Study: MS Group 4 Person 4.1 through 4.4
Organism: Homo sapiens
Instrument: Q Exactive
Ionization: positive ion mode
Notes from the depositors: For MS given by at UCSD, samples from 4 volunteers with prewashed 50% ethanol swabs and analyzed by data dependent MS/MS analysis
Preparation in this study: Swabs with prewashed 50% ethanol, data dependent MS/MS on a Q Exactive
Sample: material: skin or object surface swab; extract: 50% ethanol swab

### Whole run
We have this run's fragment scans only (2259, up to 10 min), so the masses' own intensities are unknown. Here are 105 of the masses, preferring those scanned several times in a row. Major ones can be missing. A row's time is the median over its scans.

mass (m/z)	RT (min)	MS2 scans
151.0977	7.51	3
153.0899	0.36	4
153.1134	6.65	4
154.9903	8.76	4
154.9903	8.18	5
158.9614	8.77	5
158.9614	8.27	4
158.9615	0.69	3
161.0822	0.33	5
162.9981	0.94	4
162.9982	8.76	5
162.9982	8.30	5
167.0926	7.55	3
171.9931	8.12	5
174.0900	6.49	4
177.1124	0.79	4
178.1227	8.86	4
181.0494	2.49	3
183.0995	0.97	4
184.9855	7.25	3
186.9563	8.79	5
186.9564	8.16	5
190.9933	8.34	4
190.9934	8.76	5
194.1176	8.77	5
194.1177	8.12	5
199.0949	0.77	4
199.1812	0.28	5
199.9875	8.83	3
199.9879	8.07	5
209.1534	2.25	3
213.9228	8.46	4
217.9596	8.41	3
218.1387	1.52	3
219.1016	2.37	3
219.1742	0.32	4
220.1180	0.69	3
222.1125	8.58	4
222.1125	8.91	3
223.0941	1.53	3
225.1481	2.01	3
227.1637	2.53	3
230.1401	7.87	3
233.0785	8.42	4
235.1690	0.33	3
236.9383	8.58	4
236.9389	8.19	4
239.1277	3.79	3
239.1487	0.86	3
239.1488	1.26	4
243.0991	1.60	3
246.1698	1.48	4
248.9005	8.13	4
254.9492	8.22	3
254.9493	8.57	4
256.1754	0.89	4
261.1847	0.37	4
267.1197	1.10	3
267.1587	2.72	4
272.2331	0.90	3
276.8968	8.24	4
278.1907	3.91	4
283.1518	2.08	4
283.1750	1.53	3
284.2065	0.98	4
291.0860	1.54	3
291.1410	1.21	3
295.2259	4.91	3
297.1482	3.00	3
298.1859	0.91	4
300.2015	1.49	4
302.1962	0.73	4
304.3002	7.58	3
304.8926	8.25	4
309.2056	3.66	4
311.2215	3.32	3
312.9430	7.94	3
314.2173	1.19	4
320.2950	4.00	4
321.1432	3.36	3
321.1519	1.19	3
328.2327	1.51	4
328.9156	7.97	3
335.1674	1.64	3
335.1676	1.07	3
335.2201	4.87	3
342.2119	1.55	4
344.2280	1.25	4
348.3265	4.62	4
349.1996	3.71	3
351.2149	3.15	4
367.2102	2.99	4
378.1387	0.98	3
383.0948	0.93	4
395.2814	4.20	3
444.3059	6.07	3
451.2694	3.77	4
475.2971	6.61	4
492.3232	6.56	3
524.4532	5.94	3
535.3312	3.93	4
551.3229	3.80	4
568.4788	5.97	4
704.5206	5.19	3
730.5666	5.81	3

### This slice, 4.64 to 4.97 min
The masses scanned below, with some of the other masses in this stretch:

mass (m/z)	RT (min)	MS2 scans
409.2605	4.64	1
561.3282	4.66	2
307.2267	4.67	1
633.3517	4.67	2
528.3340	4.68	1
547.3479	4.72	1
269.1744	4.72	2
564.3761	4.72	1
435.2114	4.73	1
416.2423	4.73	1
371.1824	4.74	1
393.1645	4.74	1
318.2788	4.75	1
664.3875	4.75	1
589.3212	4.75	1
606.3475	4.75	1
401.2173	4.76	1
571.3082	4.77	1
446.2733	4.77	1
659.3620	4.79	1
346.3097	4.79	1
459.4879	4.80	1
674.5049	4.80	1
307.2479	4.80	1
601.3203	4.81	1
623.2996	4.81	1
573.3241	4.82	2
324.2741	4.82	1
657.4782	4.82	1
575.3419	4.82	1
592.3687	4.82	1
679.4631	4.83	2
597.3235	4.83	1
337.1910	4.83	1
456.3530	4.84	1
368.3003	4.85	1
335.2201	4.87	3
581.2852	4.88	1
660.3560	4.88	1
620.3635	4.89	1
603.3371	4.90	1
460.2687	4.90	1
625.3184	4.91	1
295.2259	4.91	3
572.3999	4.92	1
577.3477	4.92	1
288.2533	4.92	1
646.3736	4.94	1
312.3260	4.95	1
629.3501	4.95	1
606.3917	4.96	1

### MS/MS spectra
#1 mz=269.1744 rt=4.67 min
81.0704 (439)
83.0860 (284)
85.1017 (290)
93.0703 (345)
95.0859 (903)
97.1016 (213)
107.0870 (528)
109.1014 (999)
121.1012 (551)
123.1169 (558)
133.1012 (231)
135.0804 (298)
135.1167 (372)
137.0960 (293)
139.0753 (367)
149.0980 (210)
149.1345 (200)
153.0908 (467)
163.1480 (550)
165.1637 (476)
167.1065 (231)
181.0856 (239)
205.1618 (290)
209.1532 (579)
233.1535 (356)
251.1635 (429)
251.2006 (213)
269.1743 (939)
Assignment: The ion is C15H25O4+. Confidence 1.00.
Peaks:
m/z 81.0704 C6H9+
m/z 83.0860 C6H11+
m/z 85.1017 C6H13+
m/z 93.0703 C7H9+
m/z 95.0859 C7H11+
m/z 97.1016 C7H13+
m/z 109.1014 C8H13+
m/z 121.1012 C9H13+
m/z 123.1169 C9H15+
m/z 135.0804 C9H11O+
m/z 135.1167 C10H15+
m/z 137.0960 C9H13O+
m/z 139.0753 C8H11O2+
m/z 153.0908 C9H13O2+
m/z 163.1480 C12H19+
m/z 165.1637 C12H21+
m/z 167.1065 C10H15O2+
m/z 181.0856 C10H13O3+ (C5H12O lost)
m/z 209.1532 C13H21O2+ (C2H4O2 lost)
m/z 233.1535 C15H21O2+ (2 H2O lost)
m/z 251.1635 C15H23O3+ (H2O lost)
m/z 269.1743 C15H25O4+ (precursor)

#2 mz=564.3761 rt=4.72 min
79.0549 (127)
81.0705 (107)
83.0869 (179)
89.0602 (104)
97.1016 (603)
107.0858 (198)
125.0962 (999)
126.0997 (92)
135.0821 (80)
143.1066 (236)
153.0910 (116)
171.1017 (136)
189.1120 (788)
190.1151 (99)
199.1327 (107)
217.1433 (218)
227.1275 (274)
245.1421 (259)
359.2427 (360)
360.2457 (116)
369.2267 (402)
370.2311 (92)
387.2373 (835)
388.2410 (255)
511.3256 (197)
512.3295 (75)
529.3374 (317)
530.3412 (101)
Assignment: The ion is C28H54NO10+. Confidence 0.96.
Peaks:
m/z 79.0549 C6H7+
m/z 81.0705 C6H9+
m/z 89.0602 C4H9O2+
m/z 97.1016 C7H13+
m/z 107.0858 C8H11+
m/z 125.0962 C8H13O+
m/z 143.1066 C8H15O2+
m/z 153.0910 C9H13O2+
m/z 171.1017 C9H15O3+
m/z 189.1120 C9H17O4+
m/z 199.1327 C11H19O3+
m/z 217.1433 C11H21O4+
m/z 227.1275 C12H19O4+
m/z 245.1421 C15H19NO2+•
m/z 359.2427 C19H35O6+
m/z 387.2373 C20H35O7+
m/z 511.3256 C28H47O8+ (2 H2O + NH3 lost)
m/z 529.3374 C28H49O9+ (H2O + NH3 lost)

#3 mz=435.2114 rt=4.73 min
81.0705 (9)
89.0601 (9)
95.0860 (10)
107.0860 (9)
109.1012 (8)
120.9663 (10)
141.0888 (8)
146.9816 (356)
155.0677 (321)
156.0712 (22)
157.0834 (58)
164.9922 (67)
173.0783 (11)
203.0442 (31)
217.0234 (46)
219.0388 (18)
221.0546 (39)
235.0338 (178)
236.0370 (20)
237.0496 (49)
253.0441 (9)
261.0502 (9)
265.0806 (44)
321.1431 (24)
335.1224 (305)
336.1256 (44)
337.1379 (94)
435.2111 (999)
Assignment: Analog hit: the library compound | CCCCOCCOP(=O)(OCCOCCCC)OCCOCCC(C)O | [M+Na]+ | delta -2.0157 | -H2. Ion C18H37NaO8P+, neutral C18H37O8P. Most simply two fewer hydrogens (one more ring or double bond), position undetermined. The scaffold is a hypothesis.
Peaks:
m/z 141.0888 C6H14NaO2+
m/z 146.9816 C2H5NaO4P+
m/z 155.0677 C6H12NaO3+
m/z 157.0834 C6H14NaO3+
m/z 164.9922 C2H7NaO5P+
m/z 203.0442 C6H13NaO4P+
m/z 217.0234 C6H11NaO5P+
m/z 219.0388 C6H13NaO5P+
m/z 221.0546 C6H15NaO5P+
m/z 235.0338 C6H13NaO6P+
m/z 237.0496 C6H15NaO6P+
m/z 261.0502 C8H15NaO6P+
m/z 321.1431 C12H27NaO6P+
m/z 335.1224 C12H25NaO7P+
m/z 337.1379 C12H27NaO7P+ (C6H10O lost)
m/z 435.2111 C18H37NaO8P+ (precursor)

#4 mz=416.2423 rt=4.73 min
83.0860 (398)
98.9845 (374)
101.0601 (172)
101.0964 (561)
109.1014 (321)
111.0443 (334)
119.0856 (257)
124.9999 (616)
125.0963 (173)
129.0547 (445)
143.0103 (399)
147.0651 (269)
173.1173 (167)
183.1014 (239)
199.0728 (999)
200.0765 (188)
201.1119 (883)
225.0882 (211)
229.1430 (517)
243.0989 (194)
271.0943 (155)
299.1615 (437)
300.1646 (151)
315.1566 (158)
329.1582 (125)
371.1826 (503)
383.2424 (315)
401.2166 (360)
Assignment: By mass alone: 129.0547 C6H9O3+, 125.0963 C8H13O+, 119.0856 C9H11+, 111.0443 C6H7O2+, 109.1014 C8H13+, 101.0964 C6H13O+, 101.0601 C5H9O2+, 83.0860 C6H11+. No formula scored well. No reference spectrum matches.

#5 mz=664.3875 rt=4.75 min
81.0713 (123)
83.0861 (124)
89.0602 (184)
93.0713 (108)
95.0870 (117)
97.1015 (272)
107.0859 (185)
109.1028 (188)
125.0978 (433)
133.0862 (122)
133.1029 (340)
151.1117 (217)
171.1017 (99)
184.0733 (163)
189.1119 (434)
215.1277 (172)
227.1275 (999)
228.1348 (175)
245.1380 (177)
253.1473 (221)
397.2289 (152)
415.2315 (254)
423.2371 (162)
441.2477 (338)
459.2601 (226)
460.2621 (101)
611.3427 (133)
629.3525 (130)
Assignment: The ion is C32H58NO13+. Confidence 0.99.
Peaks:
m/z 83.0861 C6H11+
m/z 89.0602 C4H9O2+
m/z 97.1015 C7H13+
m/z 107.0859 C8H11+
m/z 151.1117 C10H15O+
m/z 171.1017 C9H15O3+
m/z 189.1119 C9H17O4+
m/z 215.1277 C11H19O4+
m/z 227.1275 C12H19O4+
m/z 245.1380 C12H21O5+
m/z 253.1473 C17H19NO+•
m/z 415.2315 C21H35O8+
m/z 441.2477 C23H37O8+
m/z 459.2601 C23H39O9+
m/z 611.3427 C32H51O11+ (2 H2O + NH3 lost)
m/z 629.3525 C32H53O12+ (H2O + NH3 lost)

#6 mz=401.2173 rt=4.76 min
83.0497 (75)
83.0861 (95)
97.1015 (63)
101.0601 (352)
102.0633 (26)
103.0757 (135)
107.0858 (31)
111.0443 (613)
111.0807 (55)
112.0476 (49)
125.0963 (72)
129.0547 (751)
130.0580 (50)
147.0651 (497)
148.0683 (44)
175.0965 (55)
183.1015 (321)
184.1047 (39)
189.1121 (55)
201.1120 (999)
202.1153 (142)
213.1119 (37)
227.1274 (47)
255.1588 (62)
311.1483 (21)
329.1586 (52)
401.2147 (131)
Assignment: The ion is C20H33O8+. Confidence 0.91.
Peaks:
m/z 83.0497 C5H7O+
m/z 83.0861 C6H11+
m/z 97.1015 C7H13+
m/z 101.0601 C5H9O2+
m/z 103.0757 C5H11O2+
m/z 111.0443 C6H7O2+
m/z 111.0807 C7H11O+
m/z 125.0963 C8H13O+
m/z 129.0547 C6H9O3+
m/z 147.0651 C6H11O4+
m/z 175.0965 C8H15O4+
m/z 183.1015 C10H15O3+
m/z 189.1121 C9H17O4+
m/z 201.1120 C10H17O4+
m/z 227.1274 C12H19O4+
m/z 255.1588 C14H23O4+
m/z 329.1586 C16H25O7+ (C4H8O lost)
m/z 401.2147 C20H33O8+ (precursor)

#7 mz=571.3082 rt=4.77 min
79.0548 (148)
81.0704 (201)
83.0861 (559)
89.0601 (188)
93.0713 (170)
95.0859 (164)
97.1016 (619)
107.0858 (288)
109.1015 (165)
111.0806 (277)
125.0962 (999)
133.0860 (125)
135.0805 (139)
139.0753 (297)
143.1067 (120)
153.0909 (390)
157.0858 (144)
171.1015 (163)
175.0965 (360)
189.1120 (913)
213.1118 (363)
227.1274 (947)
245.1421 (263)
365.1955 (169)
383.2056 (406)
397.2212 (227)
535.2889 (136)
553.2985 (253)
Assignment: Best ion formula, uncertain: C29H47O11+. This scan alone may not settle the call. Confidence 0.73.
Peaks:
m/z 79.0548 C6H7+
m/z 81.0704 C6H9+
m/z 83.0861 C6H11+
m/z 89.0601 C4H9O2+
m/z 95.0859 C7H11+
m/z 97.1016 C7H13+
m/z 107.0858 C8H11+
m/z 109.1015 C8H13+
m/z 111.0806 C7H11O+
m/z 125.0962 C8H13O+
m/z 135.0805 C9H11O+
m/z 139.0753 C8H11O2+
m/z 143.1067 C8H15O2+
m/z 153.0909 C9H13O2+
m/z 157.0858 C8H13O3+
m/z 171.1015 C9H15O3+
m/z 175.0965 C8H15O4+
m/z 189.1120 C9H17O4+
m/z 213.1118 C11H17O4+
m/z 227.1274 C12H19O4+
m/z 365.1955 C20H29O6+
m/z 383.2056 C20H31O7+
m/z 397.2212 C21H33O7+
m/z 535.2889 C29H43O9+ (2 H2O lost)
m/z 553.2985 C29H45O10+ (H2O lost)

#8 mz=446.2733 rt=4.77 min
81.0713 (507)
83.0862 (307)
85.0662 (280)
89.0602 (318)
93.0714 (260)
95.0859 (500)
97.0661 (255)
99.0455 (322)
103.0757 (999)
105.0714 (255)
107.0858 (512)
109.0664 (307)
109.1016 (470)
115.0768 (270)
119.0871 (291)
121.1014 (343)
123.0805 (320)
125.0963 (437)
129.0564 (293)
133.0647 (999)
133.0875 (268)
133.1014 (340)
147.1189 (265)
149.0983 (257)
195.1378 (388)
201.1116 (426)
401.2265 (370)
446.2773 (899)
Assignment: Best ion formula, uncertain: C22H40NO8+. This scan alone may not settle the call.

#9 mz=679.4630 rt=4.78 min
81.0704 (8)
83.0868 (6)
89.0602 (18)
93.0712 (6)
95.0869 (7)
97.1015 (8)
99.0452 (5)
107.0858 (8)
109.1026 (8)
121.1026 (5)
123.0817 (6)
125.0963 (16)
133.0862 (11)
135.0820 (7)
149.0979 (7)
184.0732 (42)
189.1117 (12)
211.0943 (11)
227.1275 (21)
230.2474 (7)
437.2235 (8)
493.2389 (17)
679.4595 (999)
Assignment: By mass alone: 125.0963 C8H13O+, 107.0858 C8H11+, 97.1015 C7H13+, 89.0602 C4H9O2+, 81.0704 C6H9+. Possible markers: 89.0602 (polyethylene glycol unit). No formula scored well. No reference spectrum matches.

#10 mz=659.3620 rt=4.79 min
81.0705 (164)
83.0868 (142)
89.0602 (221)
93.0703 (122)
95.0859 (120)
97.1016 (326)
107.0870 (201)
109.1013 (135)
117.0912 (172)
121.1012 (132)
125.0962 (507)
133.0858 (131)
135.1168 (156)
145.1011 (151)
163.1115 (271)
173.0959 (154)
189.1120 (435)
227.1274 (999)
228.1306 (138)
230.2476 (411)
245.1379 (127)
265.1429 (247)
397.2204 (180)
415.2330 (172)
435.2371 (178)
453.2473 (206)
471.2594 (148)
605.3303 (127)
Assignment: Best ion formula, uncertain: C31H56NaO13+. This spectrum alone may not be enough to confirm it. Confidence 0.70.
Peaks:
m/z 81.0705 C6H9+
m/z 89.0602 C4H9O2+
m/z 93.0703 C7H9+
m/z 95.0859 C7H11+
m/z 97.1016 C7H13+
m/z 109.1013 C8H13+
m/z 117.0912 C6H13O2+
m/z 121.1012 C9H13+
m/z 125.0962 C8H13O+
m/z 135.1168 C10H15+
m/z 145.1011 C11H13+
m/z 163.1115 C11H15O+
m/z 173.0959 C12H13O+
m/z 189.1120 C9H17O4+
m/z 227.1274 C12H19O4+
m/z 245.1379 C12H21O5+
m/z 265.1429 C15H21O4+
m/z 397.2204 C19H34NaO7+
m/z 415.2330 C21H35O8+
m/z 435.2371 C22H36NaO7+
m/z 453.2473 C22H38NaO8+
m/z 471.2594 C24H39O9+

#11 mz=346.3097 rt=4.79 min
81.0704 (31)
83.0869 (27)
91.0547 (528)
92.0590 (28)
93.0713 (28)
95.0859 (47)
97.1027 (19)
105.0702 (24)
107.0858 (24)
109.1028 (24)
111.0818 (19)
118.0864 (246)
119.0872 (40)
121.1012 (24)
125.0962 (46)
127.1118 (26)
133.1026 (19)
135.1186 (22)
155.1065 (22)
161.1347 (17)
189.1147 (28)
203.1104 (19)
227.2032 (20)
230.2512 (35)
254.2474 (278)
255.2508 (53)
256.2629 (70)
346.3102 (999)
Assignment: [M]+ of C23H40NO; a weak lead is CC(=O)CCCCCCCCCCCC[N+](C)(C)Cc1ccccc1 or something close to it. Confidence 0.65. Likely class: Benzene and substituted derivatives.
Peaks:
m/z 81.0704 C6H9+
m/z 91.0547 C7H7+
m/z 95.0859 C7H11+
m/z 105.0702 C8H9+
m/z 107.0858 C8H11+
m/z 121.1012 C9H13+
m/z 125.0962 C8H13O+
m/z 127.1118 C8H15O+
m/z 254.2474 C16H32NO+ (C7H8 lost)
m/z 256.2629 C16H34NO+ (C7H6 lost)
m/z 346.3102 C23H40NO+ (precursor)

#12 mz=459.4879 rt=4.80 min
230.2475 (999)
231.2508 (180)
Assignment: Best ion formula, uncertain: C28H63N2O2+. Confidence 0.71.
Peaks:
m/z 230.2475 C14H32NO+

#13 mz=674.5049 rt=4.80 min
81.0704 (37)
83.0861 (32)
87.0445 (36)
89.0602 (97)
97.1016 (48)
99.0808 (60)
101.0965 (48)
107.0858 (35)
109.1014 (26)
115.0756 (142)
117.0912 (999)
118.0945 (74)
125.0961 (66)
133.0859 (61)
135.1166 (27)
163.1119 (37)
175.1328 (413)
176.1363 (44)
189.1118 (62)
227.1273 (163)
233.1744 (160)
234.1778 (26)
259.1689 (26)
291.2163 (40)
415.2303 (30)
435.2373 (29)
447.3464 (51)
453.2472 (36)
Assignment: Tentatively PPG (11), CC(O)COC(C)COC(C)COC(C)COC(C)COC(C)COC(C)COC(C)COC(C)COC(C)COC(C)CO (C33H68O12, [M+NH4]+). Confidence 0.51. Likely class: Organooxygen compounds.
Peaks:
m/z 89.0602 C4H9O2+
m/z 97.1016 C7H13+
m/z 99.0808 C6H11O+
m/z 101.0965 C6H13O+
m/z 115.0756 C6H11O2+
m/z 117.0912 C6H13O2+
m/z 125.0961 C8H13O+
m/z 175.1328 C9H19O3+
m/z 189.1118 C9H17O4+
m/z 227.1273 C12H19O4+
m/z 233.1744 C12H25O4+
Structure candidates for C33H68O12 [M+NH4]+, most likely first:
PPG (11), CC(O)COC(C)COC(C)COC(C)COC(C)COC(C)COC(C)COC(C)COC(C)COC(C)COC(C)CO, p=51%
none of these, p=49%

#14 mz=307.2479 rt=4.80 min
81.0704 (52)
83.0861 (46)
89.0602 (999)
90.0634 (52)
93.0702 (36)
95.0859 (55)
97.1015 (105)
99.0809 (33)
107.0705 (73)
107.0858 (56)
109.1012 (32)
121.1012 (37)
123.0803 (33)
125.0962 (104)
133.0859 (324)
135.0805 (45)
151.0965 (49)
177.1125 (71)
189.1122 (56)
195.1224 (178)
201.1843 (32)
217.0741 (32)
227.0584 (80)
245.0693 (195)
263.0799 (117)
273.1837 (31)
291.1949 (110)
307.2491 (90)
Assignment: Ion C16H35O5+, likely [M+H]+ of C16H34O5; structure open. Confidence 0.95. Likely class: Organooxygen compounds.
Peaks:
m/z 81.0704 C6H9+
m/z 83.0861 C6H11+
m/z 89.0602 C4H9O2+
m/z 95.0859 C7H11+
m/z 97.1015 C7H13+
m/z 107.0705 C4H11O3+
m/z 107.0858 C8H11+
m/z 125.0962 C8H13O+
m/z 135.0805 C9H11O+
m/z 151.0965 C6H15O4+
m/z 177.1125 C8H17O4+
m/z 195.1224 C8H19O5+
m/z 307.2491 C16H35O5+ (precursor)
Structure candidates for C16H34O5 [M+H]+, most likely first:
CCCCCCCCOCCOCCOCCOCCO, p=43%
2-[2-[2-[2-(3-methylheptoxy)ethoxy]ethoxy]ethoxy]ethanol, CCCCC(C)CCOCCOCCOCCOCCO, p=3%
2-[2-[2-[2-(2-methylheptoxy)ethoxy]ethoxy]ethoxy]ethanol, CCCCCC(C)COCCOCCOCCOCCO, p=3%
none of these, p=51%

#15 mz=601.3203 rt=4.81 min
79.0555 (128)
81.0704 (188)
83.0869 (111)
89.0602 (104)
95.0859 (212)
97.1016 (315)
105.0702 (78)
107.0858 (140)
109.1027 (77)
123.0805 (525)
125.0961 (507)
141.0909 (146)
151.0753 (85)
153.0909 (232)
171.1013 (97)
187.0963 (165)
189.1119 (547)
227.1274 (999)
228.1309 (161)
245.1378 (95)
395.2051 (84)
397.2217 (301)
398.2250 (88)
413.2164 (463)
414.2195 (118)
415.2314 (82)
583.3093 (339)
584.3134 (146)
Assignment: Ion C30H49O12+, likely [M+H]+ of C30H48O12; structure open. This scan alone may not settle the call. Confidence 0.84.
Peaks:
m/z 81.0704 C6H9+
m/z 89.0602 C4H9O2+
m/z 95.0859 C7H11+
m/z 97.1016 C7H13+
m/z 105.0702 C8H9+
m/z 107.0858 C8H11+
m/z 123.0805 C8H11O+
m/z 125.0961 C8H13O+
m/z 141.0909 C8H13O2+
m/z 151.0753 C9H11O2+
m/z 153.0909 C9H13O2+
m/z 171.1013 C9H15O3+
m/z 187.0963 C9H15O4+
m/z 189.1119 C9H17O4+
m/z 227.1274 C12H19O4+
m/z 245.1378 C12H21O5+
m/z 395.2051 C21H31O7+
m/z 397.2217 C21H33O7+
m/z 413.2164 C21H33O8+
m/z 415.2314 C21H35O8+
m/z 583.3093 C30H47O11+ (H2O lost)

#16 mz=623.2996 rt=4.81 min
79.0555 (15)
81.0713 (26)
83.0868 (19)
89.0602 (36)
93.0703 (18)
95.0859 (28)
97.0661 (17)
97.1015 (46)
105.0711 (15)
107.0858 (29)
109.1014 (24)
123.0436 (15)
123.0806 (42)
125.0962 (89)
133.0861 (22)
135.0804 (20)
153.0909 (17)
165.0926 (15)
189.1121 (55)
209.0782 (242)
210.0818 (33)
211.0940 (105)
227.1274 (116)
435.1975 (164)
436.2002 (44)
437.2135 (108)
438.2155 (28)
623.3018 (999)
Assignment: Best ion formula, uncertain: C30H48NaO12+. Confidence 0.58.
Peaks:
m/z 89.0602 C4H9O2+
m/z 93.0703 C7H9+
m/z 95.0859 C7H11+
m/z 97.1015 C7H13+
m/z 107.0858 C8H11+
m/z 109.1014 C8H13+
m/z 123.0436 C7H7O2+
m/z 123.0806 C8H11O+
m/z 125.0962 C8H13O+
m/z 135.0804 C9H11O+
m/z 153.0909 C9H13O2+
m/z 189.1121 C9H17O4+
m/z 209.0782 C9H14NaO4+
m/z 211.0940 C9H16NaO4+
m/z 227.1274 C12H19O4+
m/z 435.1975 C21H32NaO8+
m/z 437.2135 C21H34NaO8+
m/z 623.3018 C30H48NaO12+ (precursor)

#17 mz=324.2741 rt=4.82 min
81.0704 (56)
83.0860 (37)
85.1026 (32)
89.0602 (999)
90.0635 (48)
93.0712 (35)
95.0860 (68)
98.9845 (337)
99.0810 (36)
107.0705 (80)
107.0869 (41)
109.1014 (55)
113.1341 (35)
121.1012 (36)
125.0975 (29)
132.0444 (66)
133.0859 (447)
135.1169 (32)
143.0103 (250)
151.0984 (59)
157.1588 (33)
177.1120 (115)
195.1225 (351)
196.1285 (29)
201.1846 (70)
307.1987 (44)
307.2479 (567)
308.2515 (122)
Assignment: Comes out with scan 14, and the two masses fit one molecule, C16H34O5, as [M+H]+ there and [M+NH4]+ here. Tentatively CCCCCCCCOCCOCCOCCOCCO (C16H34O5, [M+NH4]+). Confidence 0.67. Likely class: Organooxygen compounds.
Peaks:
m/z 81.0704 C6H9+
m/z 89.0602 C4H9O2+
m/z 95.0860 C7H11+
m/z 107.0705 C4H11O3+
m/z 109.1014 C8H13+
m/z 177.1120 C8H17O4+
m/z 195.1225 C8H19O5+
m/z 307.2479 C16H35O5+ (NH3 lost)
Structure candidates for C16H34O5 [M+NH4]+, most likely first:
CCCCCCCCOCCOCCOCCOCCO, p=67%
none of these, p=33%

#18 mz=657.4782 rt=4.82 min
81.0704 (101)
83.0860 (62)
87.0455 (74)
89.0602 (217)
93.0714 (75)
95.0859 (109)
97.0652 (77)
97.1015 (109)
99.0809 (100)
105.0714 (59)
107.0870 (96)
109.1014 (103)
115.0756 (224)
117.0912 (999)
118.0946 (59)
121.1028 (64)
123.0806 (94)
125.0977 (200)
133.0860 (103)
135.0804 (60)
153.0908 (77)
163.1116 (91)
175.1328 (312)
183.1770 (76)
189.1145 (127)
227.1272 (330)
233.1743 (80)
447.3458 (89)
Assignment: Comes out with scan 13, and together they fit one molecule, C33H68O12, as [M+NH4]+ there and [M+H]+ here. That would make the ion C33H69O12+.
Peaks:
m/z 81.0704 C6H9+
m/z 83.0860 C6H11+
m/z 89.0602 C4H9O2+
m/z 95.0859 C7H11+
m/z 97.0652 C6H9O+
m/z 97.1015 C7H13+
m/z 99.0809 C6H11O+
m/z 109.1014 C8H13+
m/z 115.0756 C6H11O2+
m/z 117.0912 C6H13O2+
m/z 123.0806 C8H11O+
m/z 135.0804 C9H11O+
m/z 153.0908 C9H13O2+
m/z 163.1116 C11H15O+
m/z 175.1328 C9H19O3+
m/z 227.1272 C12H19O4+
m/z 233.1743 C12H25O4+

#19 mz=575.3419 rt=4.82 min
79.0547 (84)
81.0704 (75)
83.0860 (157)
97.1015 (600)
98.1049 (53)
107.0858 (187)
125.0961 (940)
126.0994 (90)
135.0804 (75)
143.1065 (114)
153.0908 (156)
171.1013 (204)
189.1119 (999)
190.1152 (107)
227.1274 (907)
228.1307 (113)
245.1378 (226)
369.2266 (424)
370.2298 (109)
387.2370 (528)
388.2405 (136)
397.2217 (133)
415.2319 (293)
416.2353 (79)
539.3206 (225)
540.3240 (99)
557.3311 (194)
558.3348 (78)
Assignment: Best ion formula, uncertain: C29H51O11+.
Peaks:
m/z 79.0547 C6H7+
m/z 81.0704 C6H9+
m/z 83.0860 C6H11+
m/z 97.1015 C7H13+
m/z 107.0858 C8H11+
m/z 125.0961 C8H13O+
m/z 135.0804 C9H11O+
m/z 143.1065 C8H15O2+
m/z 153.0908 C9H13O2+
m/z 171.1013 C9H15O3+
m/z 189.1119 C9H17O4+
m/z 227.1274 C12H19O4+
m/z 245.1378 C12H21O5+
m/z 369.2266 C20H33O6+
m/z 387.2370 C20H35O7+
m/z 397.2217 C21H33O7+
m/z 415.2319 C21H35O8+
m/z 539.3206 C29H47O9+ (2 H2O lost)
m/z 557.3311 C29H49O10+ (H2O lost)

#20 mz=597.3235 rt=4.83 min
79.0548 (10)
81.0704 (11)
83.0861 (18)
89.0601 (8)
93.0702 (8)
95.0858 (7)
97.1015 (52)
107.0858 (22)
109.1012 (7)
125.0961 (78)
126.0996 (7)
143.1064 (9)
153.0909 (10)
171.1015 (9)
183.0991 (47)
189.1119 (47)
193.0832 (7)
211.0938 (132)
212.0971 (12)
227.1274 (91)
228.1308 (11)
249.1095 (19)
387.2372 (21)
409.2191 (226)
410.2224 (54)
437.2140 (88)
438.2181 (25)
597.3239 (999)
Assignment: Best ion formula, uncertain: C29H50NaO11+.
Peaks:
m/z 79.0548 C6H7+
m/z 81.0704 C6H9+
m/z 83.0861 C6H11+
m/z 97.1015 C7H13+
m/z 107.0858 C8H11+
m/z 125.0961 C8H13O+
m/z 143.1064 C8H15O2+
m/z 153.0909 C9H13O2+
m/z 171.1015 C9H15O3+
m/z 183.0991 C8H16NaO3+
m/z 189.1119 C9H17O4+
m/z 211.0938 C9H16NaO4+
m/z 227.1274 C12H19O4+
m/z 249.1095 C12H18NaO4+
m/z 409.2191 C20H34NaO7+
m/z 437.2140 C21H34NaO8+
m/z 597.3239 C29H50NaO11+ (precursor)

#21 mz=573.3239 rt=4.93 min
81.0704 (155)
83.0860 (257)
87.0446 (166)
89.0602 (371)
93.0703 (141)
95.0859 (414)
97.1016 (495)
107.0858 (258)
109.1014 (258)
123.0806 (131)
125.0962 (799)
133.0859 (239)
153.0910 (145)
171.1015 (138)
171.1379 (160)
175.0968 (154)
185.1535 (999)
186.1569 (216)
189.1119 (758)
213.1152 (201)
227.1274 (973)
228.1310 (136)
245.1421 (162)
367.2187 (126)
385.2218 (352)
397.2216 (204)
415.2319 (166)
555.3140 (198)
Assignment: Neutral losses: H2O to 555.3140. By mass alone: 125.0962 C8H13O+, 123.0806 C8H11O+, 109.1014 C8H13+, 107.0858 C8H11+, 97.1016 C7H13+, 95.0859 C7H11+, 93.0703 C7H9+, 89.0602 C4H9O2+, 87.0446 C4H7O2+, 83.0860 C6H11+, 81.0704 C6H9+. Possible markers: 89.0602 (polyethylene glycol unit). No formula scored well. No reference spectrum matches.

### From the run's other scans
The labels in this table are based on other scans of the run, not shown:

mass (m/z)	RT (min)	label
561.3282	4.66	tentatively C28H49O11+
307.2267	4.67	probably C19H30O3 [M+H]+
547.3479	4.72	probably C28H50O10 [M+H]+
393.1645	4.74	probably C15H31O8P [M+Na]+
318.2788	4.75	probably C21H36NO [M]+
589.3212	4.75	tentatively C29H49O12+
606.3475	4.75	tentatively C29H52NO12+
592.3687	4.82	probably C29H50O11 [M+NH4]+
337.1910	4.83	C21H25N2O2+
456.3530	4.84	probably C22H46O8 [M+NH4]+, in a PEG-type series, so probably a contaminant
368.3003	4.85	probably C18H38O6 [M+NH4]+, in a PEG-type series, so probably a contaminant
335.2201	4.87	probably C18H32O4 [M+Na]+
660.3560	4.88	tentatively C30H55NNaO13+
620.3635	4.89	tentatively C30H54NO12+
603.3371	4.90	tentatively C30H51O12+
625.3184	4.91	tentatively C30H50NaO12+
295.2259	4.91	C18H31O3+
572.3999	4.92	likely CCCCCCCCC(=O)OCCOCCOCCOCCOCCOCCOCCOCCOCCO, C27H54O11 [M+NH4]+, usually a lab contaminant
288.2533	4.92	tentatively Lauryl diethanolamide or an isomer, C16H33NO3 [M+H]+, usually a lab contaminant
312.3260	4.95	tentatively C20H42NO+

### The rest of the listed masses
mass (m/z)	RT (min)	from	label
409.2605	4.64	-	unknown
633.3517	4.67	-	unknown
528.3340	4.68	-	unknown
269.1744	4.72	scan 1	C15H25O4+
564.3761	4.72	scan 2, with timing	probably [M+NH4]+ of the molecule that gives 547.3479 (C28H50O10)
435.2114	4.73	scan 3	probably C18H37O8P [M+Na]+
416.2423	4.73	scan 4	unknown
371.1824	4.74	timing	probably [M+H]+ of the molecule that gives 393.1645 (C15H31O8P)
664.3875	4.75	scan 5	C32H58NO13+
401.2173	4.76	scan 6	C20H33O8+
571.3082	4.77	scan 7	tentatively C29H47O11+
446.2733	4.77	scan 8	tentatively C22H40NO8+
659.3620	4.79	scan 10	tentatively C31H56NaO13+
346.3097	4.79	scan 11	tentatively CC(=O)CCCCCCCCCCCC[N+](C)(C)Cc1ccccc1 or an isomer, C23H40NO [M]+, usually a lab contaminant
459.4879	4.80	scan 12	tentatively C28H63N2O2+
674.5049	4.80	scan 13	tentatively PPG (11), C33H68O12 [M+NH4]+, usually a lab contaminant
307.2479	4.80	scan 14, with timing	probably [M+H]+ of the molecule that gives 324.2741 (tentatively CCCCCCCCOCCOCCOCCOCCO), usually a lab contaminant
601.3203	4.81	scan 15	probably C30H48O12 [M+H]+
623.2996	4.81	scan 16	tentatively C30H48NaO12+
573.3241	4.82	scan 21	unknown
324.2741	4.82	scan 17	tentatively CCCCCCCCOCCOCCOCCOCCO, C16H34O5 [M+NH4]+, usually a lab contaminant
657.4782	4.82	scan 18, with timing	probably [M+H]+ of the molecule that gives 674.5049 (tentatively PPG (11)), usually a lab contaminant
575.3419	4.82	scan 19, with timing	probably [M+H]+ of the molecule that gives 592.3687 (C29H50O11)
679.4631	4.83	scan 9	unknown
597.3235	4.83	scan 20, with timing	probably [M+Na]+ of the molecule that gives 592.3687 (C29H50O11)
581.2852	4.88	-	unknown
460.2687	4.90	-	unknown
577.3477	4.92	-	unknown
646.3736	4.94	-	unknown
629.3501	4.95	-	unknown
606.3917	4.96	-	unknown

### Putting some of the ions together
- At 4.72 min, 2 masses probably come from one molecule, C28H50O10: 547.3479 [M+H]+ and 564.3761 [M+NH4]+.
- At 4.74 min, 2 masses probably come from one molecule, C15H31O8P: 393.1645 [M+Na]+ and 371.1824 [M+H]+.
- At 4.80 min, 2 masses probably come from one molecule, tentatively PPG (11) (C33H68O12), usually a lab contaminant: 674.5049 [M+NH4]+ and 657.4782 [M+H]+.
- At 4.82 min, 2 masses probably come from one molecule, tentatively CCCCCCCCOCCOCCOCCOCCO (C16H34O5), usually a lab contaminant: 324.2741 [M+NH4]+ and 307.2479 [M+H]+.
- At 4.82 min, 3 masses probably come from one molecule, C29H50O11: 592.3687 [M+NH4]+, 575.3419 [M+H]+ and 597.3235 [M+Na]+.